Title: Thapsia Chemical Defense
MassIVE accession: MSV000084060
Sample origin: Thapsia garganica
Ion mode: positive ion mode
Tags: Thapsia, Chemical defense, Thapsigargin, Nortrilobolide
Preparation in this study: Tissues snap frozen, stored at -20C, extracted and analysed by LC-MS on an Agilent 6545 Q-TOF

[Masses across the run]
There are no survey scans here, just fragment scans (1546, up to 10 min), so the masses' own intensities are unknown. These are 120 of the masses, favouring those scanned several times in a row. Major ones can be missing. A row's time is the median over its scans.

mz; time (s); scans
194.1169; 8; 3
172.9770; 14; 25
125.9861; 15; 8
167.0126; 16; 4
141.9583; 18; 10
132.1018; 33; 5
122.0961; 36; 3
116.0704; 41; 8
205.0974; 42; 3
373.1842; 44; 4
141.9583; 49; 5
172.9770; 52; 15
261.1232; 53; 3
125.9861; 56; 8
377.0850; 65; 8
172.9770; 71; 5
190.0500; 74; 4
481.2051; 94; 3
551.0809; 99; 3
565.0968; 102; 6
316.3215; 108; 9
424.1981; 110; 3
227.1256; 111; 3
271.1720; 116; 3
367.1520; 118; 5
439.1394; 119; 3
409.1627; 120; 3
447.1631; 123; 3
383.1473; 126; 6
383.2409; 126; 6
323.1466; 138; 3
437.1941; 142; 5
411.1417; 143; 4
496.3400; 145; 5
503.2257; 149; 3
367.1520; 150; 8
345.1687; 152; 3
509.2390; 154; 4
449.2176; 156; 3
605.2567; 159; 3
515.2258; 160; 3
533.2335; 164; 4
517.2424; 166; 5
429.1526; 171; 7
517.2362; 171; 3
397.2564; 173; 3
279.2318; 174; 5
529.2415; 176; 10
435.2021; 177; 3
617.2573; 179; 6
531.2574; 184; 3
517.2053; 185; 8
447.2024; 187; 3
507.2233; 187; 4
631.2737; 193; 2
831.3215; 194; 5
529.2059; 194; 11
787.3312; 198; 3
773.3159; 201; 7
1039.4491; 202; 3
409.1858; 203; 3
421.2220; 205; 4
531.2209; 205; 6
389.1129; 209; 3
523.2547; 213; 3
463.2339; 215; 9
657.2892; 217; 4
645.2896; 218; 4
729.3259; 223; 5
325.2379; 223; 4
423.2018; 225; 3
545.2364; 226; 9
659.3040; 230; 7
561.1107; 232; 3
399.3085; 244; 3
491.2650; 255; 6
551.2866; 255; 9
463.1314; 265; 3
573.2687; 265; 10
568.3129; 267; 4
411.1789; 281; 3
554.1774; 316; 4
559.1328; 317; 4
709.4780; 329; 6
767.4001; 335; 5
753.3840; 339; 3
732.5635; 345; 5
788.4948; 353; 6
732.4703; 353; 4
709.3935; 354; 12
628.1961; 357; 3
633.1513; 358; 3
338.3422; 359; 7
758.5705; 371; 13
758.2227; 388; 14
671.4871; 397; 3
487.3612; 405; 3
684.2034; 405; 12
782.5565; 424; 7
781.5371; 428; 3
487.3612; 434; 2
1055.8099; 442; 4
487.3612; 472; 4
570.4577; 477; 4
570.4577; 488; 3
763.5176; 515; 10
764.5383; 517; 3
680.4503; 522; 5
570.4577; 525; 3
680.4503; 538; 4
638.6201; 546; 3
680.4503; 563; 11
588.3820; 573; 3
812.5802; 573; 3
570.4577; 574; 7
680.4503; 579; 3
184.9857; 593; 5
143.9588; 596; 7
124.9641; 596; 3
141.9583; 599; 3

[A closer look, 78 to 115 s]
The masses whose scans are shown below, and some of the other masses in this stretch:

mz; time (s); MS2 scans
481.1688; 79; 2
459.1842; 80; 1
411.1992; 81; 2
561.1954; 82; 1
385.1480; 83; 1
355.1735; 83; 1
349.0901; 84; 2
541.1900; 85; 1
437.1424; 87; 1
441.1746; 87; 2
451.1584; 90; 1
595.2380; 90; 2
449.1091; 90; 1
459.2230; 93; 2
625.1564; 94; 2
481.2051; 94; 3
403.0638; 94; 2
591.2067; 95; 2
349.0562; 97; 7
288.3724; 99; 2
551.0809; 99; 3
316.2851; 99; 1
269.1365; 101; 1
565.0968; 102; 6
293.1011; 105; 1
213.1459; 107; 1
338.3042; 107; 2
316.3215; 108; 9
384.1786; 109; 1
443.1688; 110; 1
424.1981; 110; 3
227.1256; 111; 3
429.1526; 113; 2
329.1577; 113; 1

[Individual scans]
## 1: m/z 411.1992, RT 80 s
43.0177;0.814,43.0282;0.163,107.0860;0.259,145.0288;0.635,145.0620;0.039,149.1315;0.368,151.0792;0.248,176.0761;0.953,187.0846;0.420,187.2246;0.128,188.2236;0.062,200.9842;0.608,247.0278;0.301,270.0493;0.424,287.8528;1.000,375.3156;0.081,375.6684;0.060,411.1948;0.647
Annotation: The ion is C19H32NaO8+. Another ion of the same compound would help confirm this. Some main peaks are unassigned, so the spectrum may be mixed.

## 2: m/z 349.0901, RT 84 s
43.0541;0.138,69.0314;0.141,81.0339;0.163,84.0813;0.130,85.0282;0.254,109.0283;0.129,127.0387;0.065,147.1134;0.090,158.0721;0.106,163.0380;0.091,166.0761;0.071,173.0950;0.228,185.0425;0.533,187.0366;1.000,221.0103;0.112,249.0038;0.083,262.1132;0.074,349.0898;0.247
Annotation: Mass differences fit C6H10O5 to 187.0366. Small ions: 85.0282 C4H5O2+, 84.0813 C5H10N+, 81.0339 C5H5O+, 43.0541 C3H7+. Ranked ion formulas (unconfirmed): C11H18N4O7P+, score 0.15.

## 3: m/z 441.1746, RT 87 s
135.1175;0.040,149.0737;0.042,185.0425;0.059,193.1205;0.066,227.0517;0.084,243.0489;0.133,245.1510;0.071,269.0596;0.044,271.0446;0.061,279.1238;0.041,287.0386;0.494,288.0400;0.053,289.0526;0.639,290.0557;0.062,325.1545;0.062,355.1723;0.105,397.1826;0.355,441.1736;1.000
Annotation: Ion C19H30NaO10+, likely [M+Na]+ of C19H30O10; structure open. (p = 0.94).
Ranked candidates for C19H30O10 [M+Na]+: 0.17 CC(C)C1=CC(OC2OC(COC(=O)CC(=O)O)C(O)C(O)C2O)C(C)(O)CC1; 0.05 C=CC(C)(O)CCC=C(C)COC1OC(COC(=O)CC(=O)O)C(O)C(O)C1O (in silico); 0.78 other
Assigned peaks: 135.1175 C10H15+; 185.0425 C6H10NaO5+; 227.0517 C8H12NaO6+; 243.0489 C10H11O7+; 245.1510 C14H22NaO2+; 271.0446 C11H11O8+; 279.1238 C15H19O5+; 355.1723 C16H28NaO7+ loss of C3H2O3; 397.1826 C18H30NaO8+ loss of CO2; 441.1736 C19H30NaO10+ precursor

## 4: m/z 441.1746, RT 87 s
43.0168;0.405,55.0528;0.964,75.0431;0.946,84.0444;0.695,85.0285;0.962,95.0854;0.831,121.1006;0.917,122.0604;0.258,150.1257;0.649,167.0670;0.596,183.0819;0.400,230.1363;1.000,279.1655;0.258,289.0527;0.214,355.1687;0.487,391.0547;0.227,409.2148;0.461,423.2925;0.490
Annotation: The ion is C19H30NaO10+. This scan alone may not settle the call.

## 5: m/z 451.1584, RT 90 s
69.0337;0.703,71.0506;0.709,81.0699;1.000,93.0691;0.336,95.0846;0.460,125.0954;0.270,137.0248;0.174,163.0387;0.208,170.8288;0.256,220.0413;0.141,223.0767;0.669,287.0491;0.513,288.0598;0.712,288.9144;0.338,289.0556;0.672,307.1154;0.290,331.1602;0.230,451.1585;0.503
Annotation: Ion formula probably C22H27O10+. This scan alone may not settle the call.

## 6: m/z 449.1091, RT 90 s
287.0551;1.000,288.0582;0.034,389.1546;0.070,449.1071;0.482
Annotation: Ion formula probably C21H21O11+. (p = 0.59).
Assigned peaks: 287.0551 C15H11O6+; 449.1071 C21H21O11+ precursor

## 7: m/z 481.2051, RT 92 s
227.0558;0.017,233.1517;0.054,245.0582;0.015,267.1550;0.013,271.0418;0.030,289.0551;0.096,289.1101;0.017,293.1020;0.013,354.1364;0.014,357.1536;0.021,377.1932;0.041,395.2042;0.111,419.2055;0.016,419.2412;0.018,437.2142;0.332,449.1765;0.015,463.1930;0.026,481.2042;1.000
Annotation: Ion C22H34NaO10+, likely [M+Na]+ of C22H34O10; structure open. (p = 0.92).
Ranked candidates for C22H34O10 [M+Na]+: 0.12 CC1=CC(=O)CC(C)(C)C1CCC(C)OC1OC(COC(=O)CC(=O)O)C(O)C(O)C1O; 0.88 other
Assigned peaks: 227.0558 C10H11O6+; 271.0418 C9H12NaO8+; 289.0551 C11H13O9+; 293.1020 C15H17O6+; 395.2042 C19H32NaO7+ loss of C3H2O3; 419.2055 C21H32NaO7+ loss of CH2O3; 437.2142 C21H34NaO8+ loss of CO2; 449.1765 C21H30NaO9+ loss of CH4O; 463.1930 C22H32NaO9+ loss of H2O; 481.2042 C22H34NaO10+ precursor

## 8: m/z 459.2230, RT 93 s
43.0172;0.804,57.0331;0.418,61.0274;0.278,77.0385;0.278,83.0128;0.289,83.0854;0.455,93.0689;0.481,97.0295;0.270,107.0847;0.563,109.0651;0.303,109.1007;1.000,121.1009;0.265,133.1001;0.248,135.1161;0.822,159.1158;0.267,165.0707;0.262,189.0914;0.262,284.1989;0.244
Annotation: Elutes with scan 7, and the two masses fit one molecule, C22H34O10, as [M+Na]+ there and [M+H]+ here. That would make the ion C22H35O10+.
Assigned peaks: 43.0172 C2H3O+; 57.0331 C3H5O+; 61.0274 C2H5O2+; 77.0385 C6H5+; 83.0128 C4H3O2+; 83.0854 C6H11+; 93.0689 C7H9+; 107.0847 C8H11+; 109.0651 C7H9O+; 109.1007 C8H13+; 121.1009 C9H13+; 133.1001 C10H13+; 135.1161 C10H15+; 159.1158 C12H15+; 165.0707 C13H9+; 189.0914 C12H13O2+

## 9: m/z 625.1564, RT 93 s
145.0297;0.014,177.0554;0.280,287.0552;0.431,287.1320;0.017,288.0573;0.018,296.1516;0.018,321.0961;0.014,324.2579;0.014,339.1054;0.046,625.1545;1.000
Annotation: Tentatively COc1cc(C=CC(=O)OCC2OC(Oc3cc(O)c4c(=O)cc(-c5ccc(O)c(O)c5)oc4c3)C(O)C(O)C2O)ccc1O or a related isomer (C31H28O14, [M+H]+). (p = 0.52). Likely class: Flavonoids.
Ranked candidates for C31H28O14 [M+H]+: 0.11 COc1cc(C=CC(=O)OCC2OC(Oc3cc(O)c4c(=O)cc(-c5ccc(O)c(O)c5)oc4c3)C(O)C(O)C2O)ccc1O; 0.89 other
Assigned peaks: 177.0554 C10H9O3+; 287.0552 C15H11O6+; 339.1054 C16H19O8+; 625.1545 C31H29O14+ precursor

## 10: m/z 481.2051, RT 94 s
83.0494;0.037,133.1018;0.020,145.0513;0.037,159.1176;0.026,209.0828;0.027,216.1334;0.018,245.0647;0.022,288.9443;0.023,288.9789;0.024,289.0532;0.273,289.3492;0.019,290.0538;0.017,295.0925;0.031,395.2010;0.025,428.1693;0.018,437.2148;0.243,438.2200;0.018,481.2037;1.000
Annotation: Ion C22H34NaO10+, likely [M+Na]+ of C22H34O10; structure open. (p = 0.89).
Ranked candidates for C22H34O10 [M+Na]+: 0.12 CC1=CC(=O)CC(C)(C)C1CCC(C)OC1OC(COC(=O)CC(=O)O)C(O)C(O)C1O; 0.88 other
Assigned peaks: 83.0494 C5H7O+; 133.1018 C10H13+; 159.1176 C12H15+; 245.0647 C10H13O7+; 395.2010 C19H32NaO7+ loss of C3H2O3; 437.2148 C21H34NaO8+ loss of CO2; 481.2037 C22H34NaO10+ precursor

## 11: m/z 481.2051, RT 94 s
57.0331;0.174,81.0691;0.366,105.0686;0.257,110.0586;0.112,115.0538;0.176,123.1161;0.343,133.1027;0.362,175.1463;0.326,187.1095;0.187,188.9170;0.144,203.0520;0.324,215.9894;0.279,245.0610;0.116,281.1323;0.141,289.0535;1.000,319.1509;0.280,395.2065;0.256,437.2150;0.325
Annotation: Ion C22H34NaO10+, likely [M+Na]+ of C22H34O10; structure open. This scan alone may not settle the call. (p = 0.90).
Ranked candidates for C22H34O10 [M+Na]+: 0.12 CC1=CC(=O)CC(C)(C)C1CCC(C)OC1OC(COC(=O)CC(=O)O)C(O)C(O)C1O; 0.88 other
Assigned peaks: 57.0331 C3H5O+; 81.0691 C6H9+; 105.0686 C8H9+; 115.0538 C9H7+; 123.1161 C9H15+; 187.1095 C11H16NaO+; 203.0520 C6H12NaO6+; 215.9894 C7H4O8+•; 319.1509 C16H24NaO5+; 395.2065 C21H31O7+ loss of CH3NaO3; 437.2150 C21H34NaO8+ loss of CO2

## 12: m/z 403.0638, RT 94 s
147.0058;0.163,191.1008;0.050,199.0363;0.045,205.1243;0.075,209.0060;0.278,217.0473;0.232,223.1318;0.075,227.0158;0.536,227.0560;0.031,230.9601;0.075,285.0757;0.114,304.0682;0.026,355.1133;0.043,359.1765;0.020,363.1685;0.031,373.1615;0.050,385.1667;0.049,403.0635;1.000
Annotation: Ion C17H16NaO10+, likely [M+Na]+ of C17H16O10; structure open. (p = 0.92).
Assigned peaks: 147.0058 C6H4NaO3+; 199.0363 C10H8NaO3+; 209.0060 C7H6NaO6+; 217.0473 C10H10NaO4+; 227.0158 C7H8NaO7+; 227.0560 C10H11O6+; 285.0757 C16H13O5+; 403.0635 C17H16NaO10+ precursor

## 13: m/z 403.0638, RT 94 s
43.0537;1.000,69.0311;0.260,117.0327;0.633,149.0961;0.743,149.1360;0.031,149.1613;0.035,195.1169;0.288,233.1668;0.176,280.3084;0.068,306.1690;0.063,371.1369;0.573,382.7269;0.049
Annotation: Ion C17H16NaO10+, likely [M+Na]+ of C17H16O10; structure open. This scan alone may not settle the call. (p = 0.91).
Assigned peaks: 43.0537 C3H7+; 69.0311 C2H6NaO+; 117.0327 C8H5O+; 149.0961 C10H13O+

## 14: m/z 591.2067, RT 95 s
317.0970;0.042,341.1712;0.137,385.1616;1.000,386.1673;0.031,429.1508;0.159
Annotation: Ion formula probably C27H36NaO13+. Another ion of the same compound would help confirm this. (p = 0.51).
Assigned peaks: 341.1712 C19H26NaO4+; 429.1508 C21H26NaO8+

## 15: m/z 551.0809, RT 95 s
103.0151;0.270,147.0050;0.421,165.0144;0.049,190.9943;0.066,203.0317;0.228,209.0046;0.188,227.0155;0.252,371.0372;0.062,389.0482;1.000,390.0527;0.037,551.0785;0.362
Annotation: Tentatively O=C(C=Cc1ccc(O)c(O)c1)OC1C=C(C(=O)O)OC(C(=O)O)C1OC(=O)C=Cc1ccc(O)c(O)c1 or a related isomer (C25H20O13, [M+Na]+). (p = 0.58).
Ranked candidates for C25H20O13 [M+Na]+: 0.33 O=C(C=Cc1ccc(O)c(O)c1)OC1C=C(C(=O)O)OC(C(=O)O)C1OC(=O)C=Cc1ccc(O)c(O)c1; 0.67 other
Assigned peaks: 103.0151 C5H4NaO+; 147.0050 C6H4NaO3+; 165.0144 C6H6NaO4+; 190.9943 C7H4NaO5+; 203.0317 C9H8NaO4+; 209.0046 C7H6NaO6+; 227.0155 C7H8NaO7+; 551.0785 C25H20NaO13+ precursor

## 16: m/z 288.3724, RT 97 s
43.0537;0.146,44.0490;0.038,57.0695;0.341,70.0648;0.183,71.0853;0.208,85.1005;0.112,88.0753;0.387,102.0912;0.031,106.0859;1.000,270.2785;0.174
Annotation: Small ions: 88.0753 C4H10NO+, 85.1005 C6H13+, 71.0853 C5H11+, 70.0648 C4H8N+, 57.0695 C4H9+, 43.0537 C3H7+. Possible markers: 70.0648 (proline immonium).

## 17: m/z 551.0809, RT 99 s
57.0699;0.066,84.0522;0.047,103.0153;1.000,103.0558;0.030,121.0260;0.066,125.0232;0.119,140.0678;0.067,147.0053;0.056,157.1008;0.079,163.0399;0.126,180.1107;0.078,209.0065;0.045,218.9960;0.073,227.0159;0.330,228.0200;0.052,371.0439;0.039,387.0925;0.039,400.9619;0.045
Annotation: Tentatively O=C(C=Cc1ccc(O)c(O)c1)OC1C=C(C(=O)O)OC(C(=O)O)C1OC(=O)C=Cc1ccc(O)c(O)c1 or a related isomer (C25H20O13, [M+Na]+). (p = 0.63).
Ranked candidates for C25H20O13 [M+Na]+: 0.49 O=C(C=Cc1ccc(O)c(O)c1)OC1C=C(C(=O)O)OC(C(=O)O)C1OC(=O)C=Cc1ccc(O)c(O)c1; 0.51 other
Assigned peaks: 57.0699 C4H9+; 103.0153 C5H4NaO+; 121.0260 C5H6NaO2+; 125.0232 C6H5O3+; 147.0053 C6H4NaO3+; 157.1008 C12H13+; 227.0159 C7H8NaO7+

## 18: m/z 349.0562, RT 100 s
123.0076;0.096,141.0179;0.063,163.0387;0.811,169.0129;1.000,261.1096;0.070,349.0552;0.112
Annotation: Ion C16H13O9+, likely [M+H]+ of C16H12O9; structure open. (p = 0.88).
Assigned peaks: 141.0179 C6H5O4+; 163.0387 C9H7O3+; 169.0129 C7H5O5+; 349.0552 C16H13O9+ precursor

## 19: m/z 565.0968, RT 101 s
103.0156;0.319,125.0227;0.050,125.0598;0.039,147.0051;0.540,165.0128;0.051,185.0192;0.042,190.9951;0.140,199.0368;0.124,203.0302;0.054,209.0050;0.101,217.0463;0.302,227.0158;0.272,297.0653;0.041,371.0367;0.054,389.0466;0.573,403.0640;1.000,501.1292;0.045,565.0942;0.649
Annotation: Ranked ion formulas (unconfirmed): C15H27N4O15P2+, score 0.10.

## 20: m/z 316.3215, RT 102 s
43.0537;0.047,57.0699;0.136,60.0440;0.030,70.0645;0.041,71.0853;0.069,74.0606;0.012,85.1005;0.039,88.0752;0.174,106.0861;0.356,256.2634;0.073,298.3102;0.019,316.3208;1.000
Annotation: Ion C19H42NO2+, likely [M+H]+ of C19H41NO2; structure open. (p = 0.86). Likely class: Organonitrogen compounds.
Assigned peaks: 43.0537 C3H7+; 57.0699 C4H9+; 60.0440 C2H6NO+; 70.0645 C4H8N+; 71.0853 C5H11+; 85.1005 C6H13+; 88.0752 C4H10NO+; 106.0861 C4H12NO2+; 256.2634 C16H34NO+ loss of C3H8O; 298.3102 C19H40NO+ loss of H2O; 316.3208 C19H42NO2+ precursor

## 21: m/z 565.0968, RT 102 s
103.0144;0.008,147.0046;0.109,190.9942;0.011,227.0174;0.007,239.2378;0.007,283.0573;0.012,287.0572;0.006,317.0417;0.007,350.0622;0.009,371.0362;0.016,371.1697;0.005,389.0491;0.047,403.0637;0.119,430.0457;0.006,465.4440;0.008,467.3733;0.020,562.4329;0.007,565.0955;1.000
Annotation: Ranked ion formulas (unconfirmed): C23H26NaO13S+, score 0.20.

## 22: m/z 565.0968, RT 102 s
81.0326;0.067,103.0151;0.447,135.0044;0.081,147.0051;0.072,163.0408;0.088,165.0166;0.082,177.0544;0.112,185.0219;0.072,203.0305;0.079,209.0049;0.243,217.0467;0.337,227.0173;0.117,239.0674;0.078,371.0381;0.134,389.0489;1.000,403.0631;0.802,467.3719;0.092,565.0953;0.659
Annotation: Ranked ion formulas (unconfirmed): C23H26NaO13S+, score 0.20.

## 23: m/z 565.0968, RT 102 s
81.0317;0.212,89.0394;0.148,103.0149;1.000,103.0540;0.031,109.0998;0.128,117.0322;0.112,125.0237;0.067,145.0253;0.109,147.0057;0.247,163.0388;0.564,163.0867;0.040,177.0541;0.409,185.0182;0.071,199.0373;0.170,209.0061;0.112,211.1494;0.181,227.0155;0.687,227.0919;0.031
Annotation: Small ions: 125.0237 C6H5O3+, 89.0394 C7H5+. Ranked ion formulas (unconfirmed): C23H26NaO13S+, score 0.15.

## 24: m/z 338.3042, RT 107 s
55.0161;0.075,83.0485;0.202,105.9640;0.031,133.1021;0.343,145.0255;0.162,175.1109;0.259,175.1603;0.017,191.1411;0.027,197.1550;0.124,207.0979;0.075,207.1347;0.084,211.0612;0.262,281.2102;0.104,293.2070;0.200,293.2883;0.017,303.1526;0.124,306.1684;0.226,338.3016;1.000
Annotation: Comes out with scan 20, and together they fit one molecule, C19H41NO2, as [M+H]+ there and [M+Na]+ here. That would make the ion C19H41NNaO2+.

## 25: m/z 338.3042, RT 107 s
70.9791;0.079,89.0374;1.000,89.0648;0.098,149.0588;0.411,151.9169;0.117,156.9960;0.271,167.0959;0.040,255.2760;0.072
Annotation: Comes out with scan 20, and together they fit one molecule, C19H41NO2, as [M+H]+ there and [M+Na]+ here. So this ion is probably C19H41NNaO2+.

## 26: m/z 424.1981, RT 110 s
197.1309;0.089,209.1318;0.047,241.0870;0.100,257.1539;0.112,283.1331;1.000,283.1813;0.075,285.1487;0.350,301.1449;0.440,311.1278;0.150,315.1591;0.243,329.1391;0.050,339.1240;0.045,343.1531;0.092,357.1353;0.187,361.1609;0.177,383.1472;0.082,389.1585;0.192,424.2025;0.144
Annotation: Reads as metal adduct ion. (p = 0.78)

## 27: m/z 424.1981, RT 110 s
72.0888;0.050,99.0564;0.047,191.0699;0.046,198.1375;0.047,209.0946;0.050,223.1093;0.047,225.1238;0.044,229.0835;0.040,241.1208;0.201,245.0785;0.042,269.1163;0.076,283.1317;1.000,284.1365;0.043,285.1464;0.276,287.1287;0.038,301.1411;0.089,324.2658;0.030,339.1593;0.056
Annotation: Reads as metal adduct ion. (p = 0.78)

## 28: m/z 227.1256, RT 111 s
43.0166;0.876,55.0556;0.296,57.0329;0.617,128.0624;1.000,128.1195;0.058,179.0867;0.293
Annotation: Small ions: 57.0329 C3H5O+, 43.0166 C2H3O+.

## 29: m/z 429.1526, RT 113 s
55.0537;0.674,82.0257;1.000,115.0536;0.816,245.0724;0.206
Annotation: Ion formula probably C21H26NaO8+. This scan alone may not settle the call. (p = 0.74).
Assigned peaks: 55.0537 C4H7+; 115.0536 C9H7+

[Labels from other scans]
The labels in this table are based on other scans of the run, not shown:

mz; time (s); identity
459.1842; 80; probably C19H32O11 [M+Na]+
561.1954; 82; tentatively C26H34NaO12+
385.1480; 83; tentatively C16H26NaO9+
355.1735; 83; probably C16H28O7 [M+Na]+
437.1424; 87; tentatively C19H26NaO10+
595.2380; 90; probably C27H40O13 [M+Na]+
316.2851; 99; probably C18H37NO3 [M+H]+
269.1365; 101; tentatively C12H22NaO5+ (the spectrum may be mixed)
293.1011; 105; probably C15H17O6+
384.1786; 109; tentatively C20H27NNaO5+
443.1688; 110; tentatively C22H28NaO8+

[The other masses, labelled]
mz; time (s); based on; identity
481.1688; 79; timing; probably [M+2Na-H]+ of the molecule that gives 459.1842 (C19H32O11)
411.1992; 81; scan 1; probably C19H32NaO8+ (the spectrum may be mixed)
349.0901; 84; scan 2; unknown
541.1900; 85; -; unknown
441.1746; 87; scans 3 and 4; probably C19H30O10 [M+Na]+
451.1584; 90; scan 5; tentatively C22H27O10+
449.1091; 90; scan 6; tentatively C21H21O11+
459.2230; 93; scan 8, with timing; probably [M+H]+ of the molecule that gives 481.2051 (C22H34O10)
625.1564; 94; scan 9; tentatively COc1cc(C=CC(=O)OCC2OC(Oc3cc(O)c4c(=O)cc(-c5ccc(O)c(O)c5)oc4c3)C(O)C(O)C2O)ccc1O or an isomer, C31H28O14 [M+H]+
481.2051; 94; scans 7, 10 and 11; probably C22H34O10 [M+Na]+
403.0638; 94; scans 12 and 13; probably C17H16O10 [M+Na]+
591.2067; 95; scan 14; tentatively C27H36NaO13+
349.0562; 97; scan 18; probably C16H12O9 [M+H]+
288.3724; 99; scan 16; unknown
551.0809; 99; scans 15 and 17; tentatively O=C(C=Cc1ccc(O)c(O)c1)OC1C=C(C(=O)O)OC(C(=O)O)C1OC(=O)C=Cc1ccc(O)c(O)c1 or an isomer, C25H20O13 [M+Na]+
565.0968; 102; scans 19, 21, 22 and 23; unknown
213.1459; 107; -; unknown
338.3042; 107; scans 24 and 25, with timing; probably [M+Na]+ of the molecule that gives 316.3215 (C19H41NO2)
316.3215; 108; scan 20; probably C19H41NO2 [M+H]+
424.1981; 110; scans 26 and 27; probably a metal adduct ion
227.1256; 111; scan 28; unknown
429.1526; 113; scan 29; tentatively C21H26NaO8+
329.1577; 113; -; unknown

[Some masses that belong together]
- At 80 s, 2 masses probably come from one molecule, C19H32O11: 459.1842 [M+Na]+ and 481.1688 [M+2Na-H]+.
- At 94 s, 2 masses probably come from one molecule, C22H34O10: 481.2051 [M+Na]+ and 459.2230 [M+H]+.
- At 108 s, 2 masses probably come from one molecule, C19H41NO2: 316.3215 [M+H]+ and 338.3042 [M+Na]+.